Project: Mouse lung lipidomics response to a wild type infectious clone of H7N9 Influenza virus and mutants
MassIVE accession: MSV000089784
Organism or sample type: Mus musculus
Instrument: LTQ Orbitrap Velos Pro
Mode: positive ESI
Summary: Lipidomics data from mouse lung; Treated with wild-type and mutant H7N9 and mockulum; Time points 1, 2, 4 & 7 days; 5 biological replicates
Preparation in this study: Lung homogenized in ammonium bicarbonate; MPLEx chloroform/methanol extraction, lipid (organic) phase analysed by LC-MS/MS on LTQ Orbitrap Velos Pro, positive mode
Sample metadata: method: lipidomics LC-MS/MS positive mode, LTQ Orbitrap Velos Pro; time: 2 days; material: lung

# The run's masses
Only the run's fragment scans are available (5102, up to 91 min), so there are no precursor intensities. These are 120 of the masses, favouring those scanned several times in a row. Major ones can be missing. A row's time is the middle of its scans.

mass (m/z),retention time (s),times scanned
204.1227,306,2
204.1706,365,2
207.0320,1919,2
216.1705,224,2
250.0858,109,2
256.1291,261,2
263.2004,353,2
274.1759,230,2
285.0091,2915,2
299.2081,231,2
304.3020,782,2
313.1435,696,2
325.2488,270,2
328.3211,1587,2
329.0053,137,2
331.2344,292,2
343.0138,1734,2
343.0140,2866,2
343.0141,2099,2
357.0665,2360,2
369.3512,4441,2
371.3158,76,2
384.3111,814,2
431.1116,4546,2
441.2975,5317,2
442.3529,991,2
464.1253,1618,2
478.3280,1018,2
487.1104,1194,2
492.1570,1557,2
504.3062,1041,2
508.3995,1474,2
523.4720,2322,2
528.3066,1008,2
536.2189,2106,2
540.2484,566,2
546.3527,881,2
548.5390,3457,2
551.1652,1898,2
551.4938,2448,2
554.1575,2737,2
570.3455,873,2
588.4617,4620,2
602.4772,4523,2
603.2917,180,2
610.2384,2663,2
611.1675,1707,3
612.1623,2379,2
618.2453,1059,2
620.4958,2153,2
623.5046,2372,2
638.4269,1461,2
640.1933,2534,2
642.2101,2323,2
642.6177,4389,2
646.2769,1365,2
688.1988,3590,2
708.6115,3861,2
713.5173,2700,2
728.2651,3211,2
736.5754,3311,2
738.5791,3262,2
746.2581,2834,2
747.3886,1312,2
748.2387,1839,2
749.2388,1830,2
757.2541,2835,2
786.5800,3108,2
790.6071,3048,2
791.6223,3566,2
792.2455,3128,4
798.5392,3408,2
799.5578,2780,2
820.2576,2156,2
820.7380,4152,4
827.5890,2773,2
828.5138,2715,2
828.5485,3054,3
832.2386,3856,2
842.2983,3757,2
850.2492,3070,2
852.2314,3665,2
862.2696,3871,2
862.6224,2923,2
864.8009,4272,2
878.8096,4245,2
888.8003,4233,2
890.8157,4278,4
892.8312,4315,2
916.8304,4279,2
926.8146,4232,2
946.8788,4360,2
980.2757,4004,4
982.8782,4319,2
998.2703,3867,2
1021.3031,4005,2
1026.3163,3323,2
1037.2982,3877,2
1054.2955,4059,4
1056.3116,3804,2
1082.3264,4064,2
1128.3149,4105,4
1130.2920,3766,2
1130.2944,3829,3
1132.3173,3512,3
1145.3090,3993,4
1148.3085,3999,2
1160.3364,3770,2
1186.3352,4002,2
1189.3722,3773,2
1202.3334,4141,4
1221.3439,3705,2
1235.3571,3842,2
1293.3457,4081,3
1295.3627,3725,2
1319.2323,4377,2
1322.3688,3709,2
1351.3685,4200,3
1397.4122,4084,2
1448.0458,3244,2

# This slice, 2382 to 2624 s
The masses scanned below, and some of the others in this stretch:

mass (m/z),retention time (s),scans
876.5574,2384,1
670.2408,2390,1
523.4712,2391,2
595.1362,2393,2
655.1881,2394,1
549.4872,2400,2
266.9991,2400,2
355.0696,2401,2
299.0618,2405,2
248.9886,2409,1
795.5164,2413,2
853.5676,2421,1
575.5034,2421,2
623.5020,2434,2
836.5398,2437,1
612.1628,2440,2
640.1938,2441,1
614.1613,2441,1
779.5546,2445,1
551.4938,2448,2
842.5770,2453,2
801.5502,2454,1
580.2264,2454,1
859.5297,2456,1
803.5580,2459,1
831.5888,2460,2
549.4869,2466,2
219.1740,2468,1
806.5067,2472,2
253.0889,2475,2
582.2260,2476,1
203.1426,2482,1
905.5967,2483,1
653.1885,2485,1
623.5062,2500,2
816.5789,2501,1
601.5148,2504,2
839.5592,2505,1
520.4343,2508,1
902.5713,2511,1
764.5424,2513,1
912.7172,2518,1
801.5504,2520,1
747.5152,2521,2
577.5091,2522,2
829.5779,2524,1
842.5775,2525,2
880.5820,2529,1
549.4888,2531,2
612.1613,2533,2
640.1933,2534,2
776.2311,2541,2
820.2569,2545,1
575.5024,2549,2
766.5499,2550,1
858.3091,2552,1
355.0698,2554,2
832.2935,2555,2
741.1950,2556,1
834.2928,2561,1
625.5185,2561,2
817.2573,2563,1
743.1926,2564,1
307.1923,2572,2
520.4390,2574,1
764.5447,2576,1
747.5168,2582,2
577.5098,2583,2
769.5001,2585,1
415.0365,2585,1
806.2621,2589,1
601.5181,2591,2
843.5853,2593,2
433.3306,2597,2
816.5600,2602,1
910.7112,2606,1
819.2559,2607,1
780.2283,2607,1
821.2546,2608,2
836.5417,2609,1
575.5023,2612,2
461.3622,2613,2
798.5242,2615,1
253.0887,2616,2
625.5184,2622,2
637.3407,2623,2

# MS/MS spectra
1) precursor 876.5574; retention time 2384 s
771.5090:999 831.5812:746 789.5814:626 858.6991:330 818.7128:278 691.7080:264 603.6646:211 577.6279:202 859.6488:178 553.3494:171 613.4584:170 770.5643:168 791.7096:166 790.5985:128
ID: Tentative composition C45H83NO13P+. This ion alone may not settle the call.

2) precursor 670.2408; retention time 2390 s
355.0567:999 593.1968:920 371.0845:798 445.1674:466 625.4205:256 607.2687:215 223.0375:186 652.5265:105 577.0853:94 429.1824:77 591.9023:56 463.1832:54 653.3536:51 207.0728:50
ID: Unknown.

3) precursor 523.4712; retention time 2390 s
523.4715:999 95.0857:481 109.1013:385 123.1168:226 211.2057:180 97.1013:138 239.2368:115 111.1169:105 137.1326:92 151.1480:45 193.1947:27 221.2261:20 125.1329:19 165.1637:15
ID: Fragments: 211.2057 C14H27O+, 123.1168 C9H15+, 109.1013 C8H13+, 95.0857 C7H11+. Ion formula C33H63O4+; adduct and structure open.

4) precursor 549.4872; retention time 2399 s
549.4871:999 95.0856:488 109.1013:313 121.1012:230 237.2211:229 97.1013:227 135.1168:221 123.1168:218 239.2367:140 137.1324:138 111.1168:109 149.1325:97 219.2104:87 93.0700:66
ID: Peaks explained: 121.1012 C9H13+, 109.1013 C8H13+, 95.0856 C7H11+. Likely formula C35H66O5 ([M+H-H2O]+, ion C35H65O4+). Class: Glycerolipids.

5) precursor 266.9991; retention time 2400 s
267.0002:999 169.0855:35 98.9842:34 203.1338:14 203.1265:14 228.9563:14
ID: Reads as inorganic or metal-containing ion. This scan alone may not settle the call.

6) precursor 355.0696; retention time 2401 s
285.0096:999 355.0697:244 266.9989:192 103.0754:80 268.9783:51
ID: Reads as siloxane background ion.

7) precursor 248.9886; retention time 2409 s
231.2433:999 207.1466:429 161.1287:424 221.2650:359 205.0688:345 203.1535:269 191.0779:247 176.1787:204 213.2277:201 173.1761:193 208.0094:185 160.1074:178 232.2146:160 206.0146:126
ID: Not annotated.

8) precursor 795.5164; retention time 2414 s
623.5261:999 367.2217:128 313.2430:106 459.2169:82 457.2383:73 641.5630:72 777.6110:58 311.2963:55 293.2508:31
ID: Likely formula C44H77O11P ([M+H-H2O]+, ion C44H76O10P+). This scan alone may not settle the call.

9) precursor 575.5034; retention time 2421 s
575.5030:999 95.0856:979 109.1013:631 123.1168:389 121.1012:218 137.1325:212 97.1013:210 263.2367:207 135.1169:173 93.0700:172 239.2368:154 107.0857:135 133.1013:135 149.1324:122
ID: Peaks explained: 137.1325 C10H17+, 123.1168 C9H15+, 121.1012 C9H13+, 109.1013 C8H13+, 97.1013 C7H13+, 95.0856 C7H11+. Ion formula C37H67O4+; adduct and structure open.

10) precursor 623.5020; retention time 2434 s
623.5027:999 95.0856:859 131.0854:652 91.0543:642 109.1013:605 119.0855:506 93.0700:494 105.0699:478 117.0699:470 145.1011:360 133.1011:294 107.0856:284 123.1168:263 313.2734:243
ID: Peaks explained: 131.0854 C10H11+, 95.0856 C7H11+. Likely formula C41H68O5 ([M+H-H2O]+, ion C41H67O4+). Class: Glycerolipids.

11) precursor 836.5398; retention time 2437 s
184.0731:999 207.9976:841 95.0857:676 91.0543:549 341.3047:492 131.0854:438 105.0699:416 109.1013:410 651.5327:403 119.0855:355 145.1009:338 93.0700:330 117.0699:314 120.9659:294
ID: Peaks explained: 95.0857 C7H11+, 91.0543 C7H7+. PS 40:6, C46H78NO10P, [M+H]+; phosphatidylserine by its class-specific fragments. Only the total of carbons and double bonds is known.

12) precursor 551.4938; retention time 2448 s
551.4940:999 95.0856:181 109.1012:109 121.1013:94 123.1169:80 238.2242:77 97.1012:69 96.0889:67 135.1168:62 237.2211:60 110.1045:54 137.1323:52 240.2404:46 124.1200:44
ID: Fragments with one fitting formula: 123.1169 C9H15+, 121.1013 C9H13+, 109.1012 C8H13+, 97.1012 C7H13+, 95.0856 C7H11+.

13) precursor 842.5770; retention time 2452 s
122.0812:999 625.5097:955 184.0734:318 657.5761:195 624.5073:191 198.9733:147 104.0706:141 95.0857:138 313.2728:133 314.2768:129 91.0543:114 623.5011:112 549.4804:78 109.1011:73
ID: Fragments with one fitting formula: 122.0812 C4H12NO3+, 109.1011 C8H13+, 104.0706 C4H10NO2+, 95.0857 C7H11+, 91.0543 C7H7+.

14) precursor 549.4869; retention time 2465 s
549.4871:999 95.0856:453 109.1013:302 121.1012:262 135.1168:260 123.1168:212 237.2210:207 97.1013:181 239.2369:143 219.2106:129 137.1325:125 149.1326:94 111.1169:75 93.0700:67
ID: Assigned ions: 109.1013 C8H13+, 95.0856 C7H11+. Likely formula C35H66O5 ([M+H-H2O]+, ion C35H65O4+).

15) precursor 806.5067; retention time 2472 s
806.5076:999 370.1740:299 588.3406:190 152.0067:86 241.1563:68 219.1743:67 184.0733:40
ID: Fragments: 588.3406 C33H47N3NaO5+, 370.1740 C18H25N3NaO4+, 241.1563 C15H22NaO+, 152.0067 C3H3N3NaO3+. [M+Na]+ of C48H69N3O6; a weak lead is CC(C)Cc1cc(Cn2c(=O)n(Cc3cc(CC(C)C)c(O)c(C(C)(C)C)c3)c(=O)n(Cc3cc(CC(C)C)c(O)c(C(C)(C)C)c3)c2=O)cc(C(C)(C)C)c1O or something close to it.

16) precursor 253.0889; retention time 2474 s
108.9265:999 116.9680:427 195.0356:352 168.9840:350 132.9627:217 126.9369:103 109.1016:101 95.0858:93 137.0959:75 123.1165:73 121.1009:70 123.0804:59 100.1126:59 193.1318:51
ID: Fragments with one fitting formula: 137.0959 C9H13O+, 123.1165 C9H15+, 121.1009 C9H13+, 109.1016 C8H13+, 95.0858 C7H11+.

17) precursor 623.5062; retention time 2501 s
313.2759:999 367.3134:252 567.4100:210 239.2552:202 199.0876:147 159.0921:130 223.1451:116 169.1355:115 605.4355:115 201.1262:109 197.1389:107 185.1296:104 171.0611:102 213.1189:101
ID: Fragments with one fitting formula: 159.0921 C10H11N2+.

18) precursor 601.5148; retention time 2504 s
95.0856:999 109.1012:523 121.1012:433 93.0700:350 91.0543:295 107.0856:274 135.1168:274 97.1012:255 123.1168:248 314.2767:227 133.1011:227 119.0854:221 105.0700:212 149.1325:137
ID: Formula candidates: C34H69N2O6+ 0.57. Top candidate: [M+NH4]+ of C34H65NO6. Assuming C34H69N2O6+: fragments: 121.1012 C9H13+, 109.1012 C8H13+, 107.0856 C8H11+, 95.0856 C7H11+, 93.0700 C7H9+, 91.0543 C7H7+.

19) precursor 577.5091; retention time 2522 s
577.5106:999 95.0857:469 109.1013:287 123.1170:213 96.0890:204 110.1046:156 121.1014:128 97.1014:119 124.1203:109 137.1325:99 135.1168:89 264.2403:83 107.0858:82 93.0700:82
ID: Fragments with one fitting formula: 123.1170 C9H15+, 121.1014 C9H13+, 109.1013 C8H13+, 97.1014 C7H13+, 95.0857 C7H11+.

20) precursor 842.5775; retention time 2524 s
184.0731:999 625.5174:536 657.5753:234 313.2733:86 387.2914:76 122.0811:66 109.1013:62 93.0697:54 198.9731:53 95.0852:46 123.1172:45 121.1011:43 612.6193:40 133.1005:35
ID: Fragments with one fitting formula: 122.0811 C4H12NO3+, 109.1013 C8H13+, 93.0697 C7H9+.

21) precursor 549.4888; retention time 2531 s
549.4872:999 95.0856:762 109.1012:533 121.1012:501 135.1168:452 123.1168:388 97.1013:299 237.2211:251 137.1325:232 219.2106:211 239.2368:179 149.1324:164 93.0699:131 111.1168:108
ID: Fragments: 121.1012 C9H13+, 109.1012 C8H13+, 95.0856 C7H11+. Likely formula C35H66O5 ([M+H-H2O]+, ion C35H65O4+).

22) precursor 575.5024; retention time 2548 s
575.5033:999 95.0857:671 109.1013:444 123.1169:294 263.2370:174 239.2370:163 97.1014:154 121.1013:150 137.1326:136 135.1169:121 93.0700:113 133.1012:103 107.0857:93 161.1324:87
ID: Assigned ions: 109.1013 C8H13+, 95.0857 C7H11+. Ion formula C37H67O4+; adduct and structure open. Class: Glycerolipids.

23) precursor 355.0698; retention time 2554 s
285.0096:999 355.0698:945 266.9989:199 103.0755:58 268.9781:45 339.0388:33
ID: Reads as siloxane background ion.

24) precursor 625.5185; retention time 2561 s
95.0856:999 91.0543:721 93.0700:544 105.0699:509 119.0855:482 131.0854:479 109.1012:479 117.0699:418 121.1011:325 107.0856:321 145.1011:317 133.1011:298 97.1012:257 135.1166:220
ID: Assigned ions: 95.0856 C7H11+, 91.0543 C7H7+. Likely formula C41H70O5 ([M+H-H2O]+, ion C41H69O4+). Class: Glycerolipids.

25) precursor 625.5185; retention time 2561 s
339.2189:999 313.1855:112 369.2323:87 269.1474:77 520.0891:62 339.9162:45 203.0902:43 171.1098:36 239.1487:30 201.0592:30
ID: Ion formula C41H69O4+; adduct and structure open. This scan alone may not settle the call. Much of the strong signal is not assigned to this ion.

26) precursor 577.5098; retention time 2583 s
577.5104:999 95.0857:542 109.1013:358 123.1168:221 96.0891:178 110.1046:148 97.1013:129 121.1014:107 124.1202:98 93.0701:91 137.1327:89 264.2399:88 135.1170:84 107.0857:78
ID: Fragments with one fitting formula: 123.1168 C9H15+, 121.1014 C9H13+, 109.1013 C8H13+, 97.1013 C7H13+, 95.0857 C7H11+.

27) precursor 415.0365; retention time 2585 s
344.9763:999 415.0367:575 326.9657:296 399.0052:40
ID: Reads as inorganic or metal-containing ion.

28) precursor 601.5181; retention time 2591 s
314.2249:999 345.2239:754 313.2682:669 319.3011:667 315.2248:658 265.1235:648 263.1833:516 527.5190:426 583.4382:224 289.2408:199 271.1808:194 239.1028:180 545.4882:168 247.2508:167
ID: Neutral losses: C2H2O3 to 527.5190. Tentative composition C39H69O4+.

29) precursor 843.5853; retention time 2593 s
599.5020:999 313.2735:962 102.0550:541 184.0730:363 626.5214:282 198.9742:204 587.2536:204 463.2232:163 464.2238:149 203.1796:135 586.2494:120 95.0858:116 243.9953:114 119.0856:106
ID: Fragments with one fitting formula: 119.0856 C9H11+, 102.0550 C4H8NO2+, 95.0858 C7H11+.

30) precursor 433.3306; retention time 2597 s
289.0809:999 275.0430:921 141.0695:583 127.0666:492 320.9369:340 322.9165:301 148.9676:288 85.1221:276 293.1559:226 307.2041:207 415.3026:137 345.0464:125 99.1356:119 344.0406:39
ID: Tentative composition C27H45O4+. This spectrum alone may not be enough to confirm it. Much of the strong signal is not assigned to this ion.

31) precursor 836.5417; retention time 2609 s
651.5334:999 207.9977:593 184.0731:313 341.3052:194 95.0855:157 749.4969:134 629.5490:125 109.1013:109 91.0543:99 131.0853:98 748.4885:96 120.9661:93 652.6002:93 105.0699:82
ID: Fragment formulas: 629.5490 C41H73O4+, 341.3052 C21H41O3+, 109.1013 C8H13+, 95.0855 C7H11+. phosphatidylserine; PS 40:6; C46H78NO10P; [M+H]+. Only the total of carbons and double bonds is known.

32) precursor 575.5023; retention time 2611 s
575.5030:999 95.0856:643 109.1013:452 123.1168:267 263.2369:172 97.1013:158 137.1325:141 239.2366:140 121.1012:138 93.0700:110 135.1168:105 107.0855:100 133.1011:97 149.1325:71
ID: Fragments: 109.1013 C8H13+, 95.0856 C7H11+. Ion formula C37H67O4+; adduct and structure open.

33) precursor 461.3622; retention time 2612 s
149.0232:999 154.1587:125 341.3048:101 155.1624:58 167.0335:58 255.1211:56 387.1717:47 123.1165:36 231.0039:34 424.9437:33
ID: Tentative composition C29H49O4+. This ion alone may not settle the call.

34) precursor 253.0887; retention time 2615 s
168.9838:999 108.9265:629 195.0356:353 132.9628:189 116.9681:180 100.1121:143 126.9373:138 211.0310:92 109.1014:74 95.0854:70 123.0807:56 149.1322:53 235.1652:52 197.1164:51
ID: Fragments with one fitting formula: 149.1322 C11H17+, 123.0807 C8H11O+, 109.1014 C8H13+, 95.0854 C7H11+.

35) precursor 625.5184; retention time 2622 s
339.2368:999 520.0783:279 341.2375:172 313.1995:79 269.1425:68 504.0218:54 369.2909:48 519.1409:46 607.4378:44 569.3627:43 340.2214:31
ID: Ion formula C41H69O4+; adduct and structure open. This scan alone may not settle the call. Much of the strong signal is not assigned to this ion.

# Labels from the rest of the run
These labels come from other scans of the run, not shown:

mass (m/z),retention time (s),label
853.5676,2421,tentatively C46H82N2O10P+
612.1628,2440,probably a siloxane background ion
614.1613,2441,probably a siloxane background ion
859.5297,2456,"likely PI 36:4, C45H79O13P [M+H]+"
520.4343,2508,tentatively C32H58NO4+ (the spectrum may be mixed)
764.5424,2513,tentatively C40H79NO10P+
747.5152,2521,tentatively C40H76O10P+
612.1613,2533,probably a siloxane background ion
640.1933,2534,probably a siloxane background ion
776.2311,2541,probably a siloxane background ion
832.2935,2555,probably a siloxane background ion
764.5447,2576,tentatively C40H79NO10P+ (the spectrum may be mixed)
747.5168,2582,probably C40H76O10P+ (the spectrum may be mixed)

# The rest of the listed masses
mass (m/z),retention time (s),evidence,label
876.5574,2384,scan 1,tentatively C45H83NO13P+
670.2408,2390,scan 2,no label
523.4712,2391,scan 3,C33H63O4+
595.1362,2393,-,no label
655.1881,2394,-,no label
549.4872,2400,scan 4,probably C35H66O5 [M+H-H2O]+
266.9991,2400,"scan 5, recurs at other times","probably an inorganic or metal-containing ion (perhaps background, or a peak's tail)"
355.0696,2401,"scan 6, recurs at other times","probably a siloxane background ion (perhaps background, or a peak's tail)"
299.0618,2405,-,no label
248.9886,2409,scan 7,no label
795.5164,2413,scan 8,probably C44H77O11P [M+H-H2O]+
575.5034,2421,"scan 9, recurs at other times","C37H67O4+ (perhaps background, or a peak's tail)"
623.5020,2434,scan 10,probably C41H68O5 [M+H-H2O]+
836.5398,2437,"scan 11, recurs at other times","PS 40:6, C46H78NO10P [M+H]+ (perhaps background, or a peak's tail)"
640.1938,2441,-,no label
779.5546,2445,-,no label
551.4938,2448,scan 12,no label
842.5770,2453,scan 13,no label
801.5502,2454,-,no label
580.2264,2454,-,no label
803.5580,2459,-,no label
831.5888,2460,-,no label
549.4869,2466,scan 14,probably C35H66O5 [M+H-H2O]+
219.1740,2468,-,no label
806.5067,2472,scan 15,"tentatively CC(C)Cc1cc(Cn2c(=O)n(Cc3cc(CC(C)C)c(O)c(C(C)(C)C)c3)c(=O)n(Cc3cc(CC(C)C)c(O)c(C(C)(C)C)c3)c2=O)cc(C(C)(C)C)c1O or an isomer, C48H69N3O6 [M+Na]+, usually a lab contaminant"
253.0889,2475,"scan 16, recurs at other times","no label (perhaps background, or a peak's tail)"
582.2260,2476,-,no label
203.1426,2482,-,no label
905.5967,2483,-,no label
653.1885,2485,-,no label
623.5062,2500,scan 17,no label
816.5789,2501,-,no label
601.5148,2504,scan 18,no label
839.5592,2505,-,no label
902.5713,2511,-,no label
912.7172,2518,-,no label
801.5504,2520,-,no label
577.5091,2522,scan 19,no label
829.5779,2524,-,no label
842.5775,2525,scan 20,no label
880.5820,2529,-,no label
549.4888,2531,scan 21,probably C35H66O5 [M+H-H2O]+
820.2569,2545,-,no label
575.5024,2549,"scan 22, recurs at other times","C37H67O4+ (perhaps background, or a peak's tail)"
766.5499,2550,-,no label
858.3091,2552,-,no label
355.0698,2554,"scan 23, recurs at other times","probably a siloxane background ion (perhaps background, or a peak's tail)"
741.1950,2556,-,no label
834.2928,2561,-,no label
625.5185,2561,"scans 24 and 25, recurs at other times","probably C41H70O5 [M+H-H2O]+ (perhaps background, or a peak's tail)"
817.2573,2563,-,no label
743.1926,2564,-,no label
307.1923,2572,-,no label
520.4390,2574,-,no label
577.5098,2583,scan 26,no label
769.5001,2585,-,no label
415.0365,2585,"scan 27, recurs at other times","probably an inorganic or metal-containing ion (perhaps background, or a peak's tail)"
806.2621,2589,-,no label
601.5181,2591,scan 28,tentatively C39H69O4+
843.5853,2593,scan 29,no label
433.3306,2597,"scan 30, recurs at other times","tentatively C27H45O4+ (the spectrum may be mixed) (perhaps background, or a peak's tail)"
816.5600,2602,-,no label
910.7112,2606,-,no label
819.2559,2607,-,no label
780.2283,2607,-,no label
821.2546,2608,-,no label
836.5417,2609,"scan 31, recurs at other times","PS 40:6, C46H78NO10P [M+H]+ (perhaps background, or a peak's tail)"
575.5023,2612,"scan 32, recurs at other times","C37H67O4+ (perhaps background, or a peak's tail)"
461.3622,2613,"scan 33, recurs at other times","tentatively C29H49O4+ (perhaps background, or a peak's tail)"
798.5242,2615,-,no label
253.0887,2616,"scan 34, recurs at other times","no label (perhaps background, or a peak's tail)"
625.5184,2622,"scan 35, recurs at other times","probably C41H69O4+ (the spectrum may be mixed) (perhaps background, or a peak's tail)"
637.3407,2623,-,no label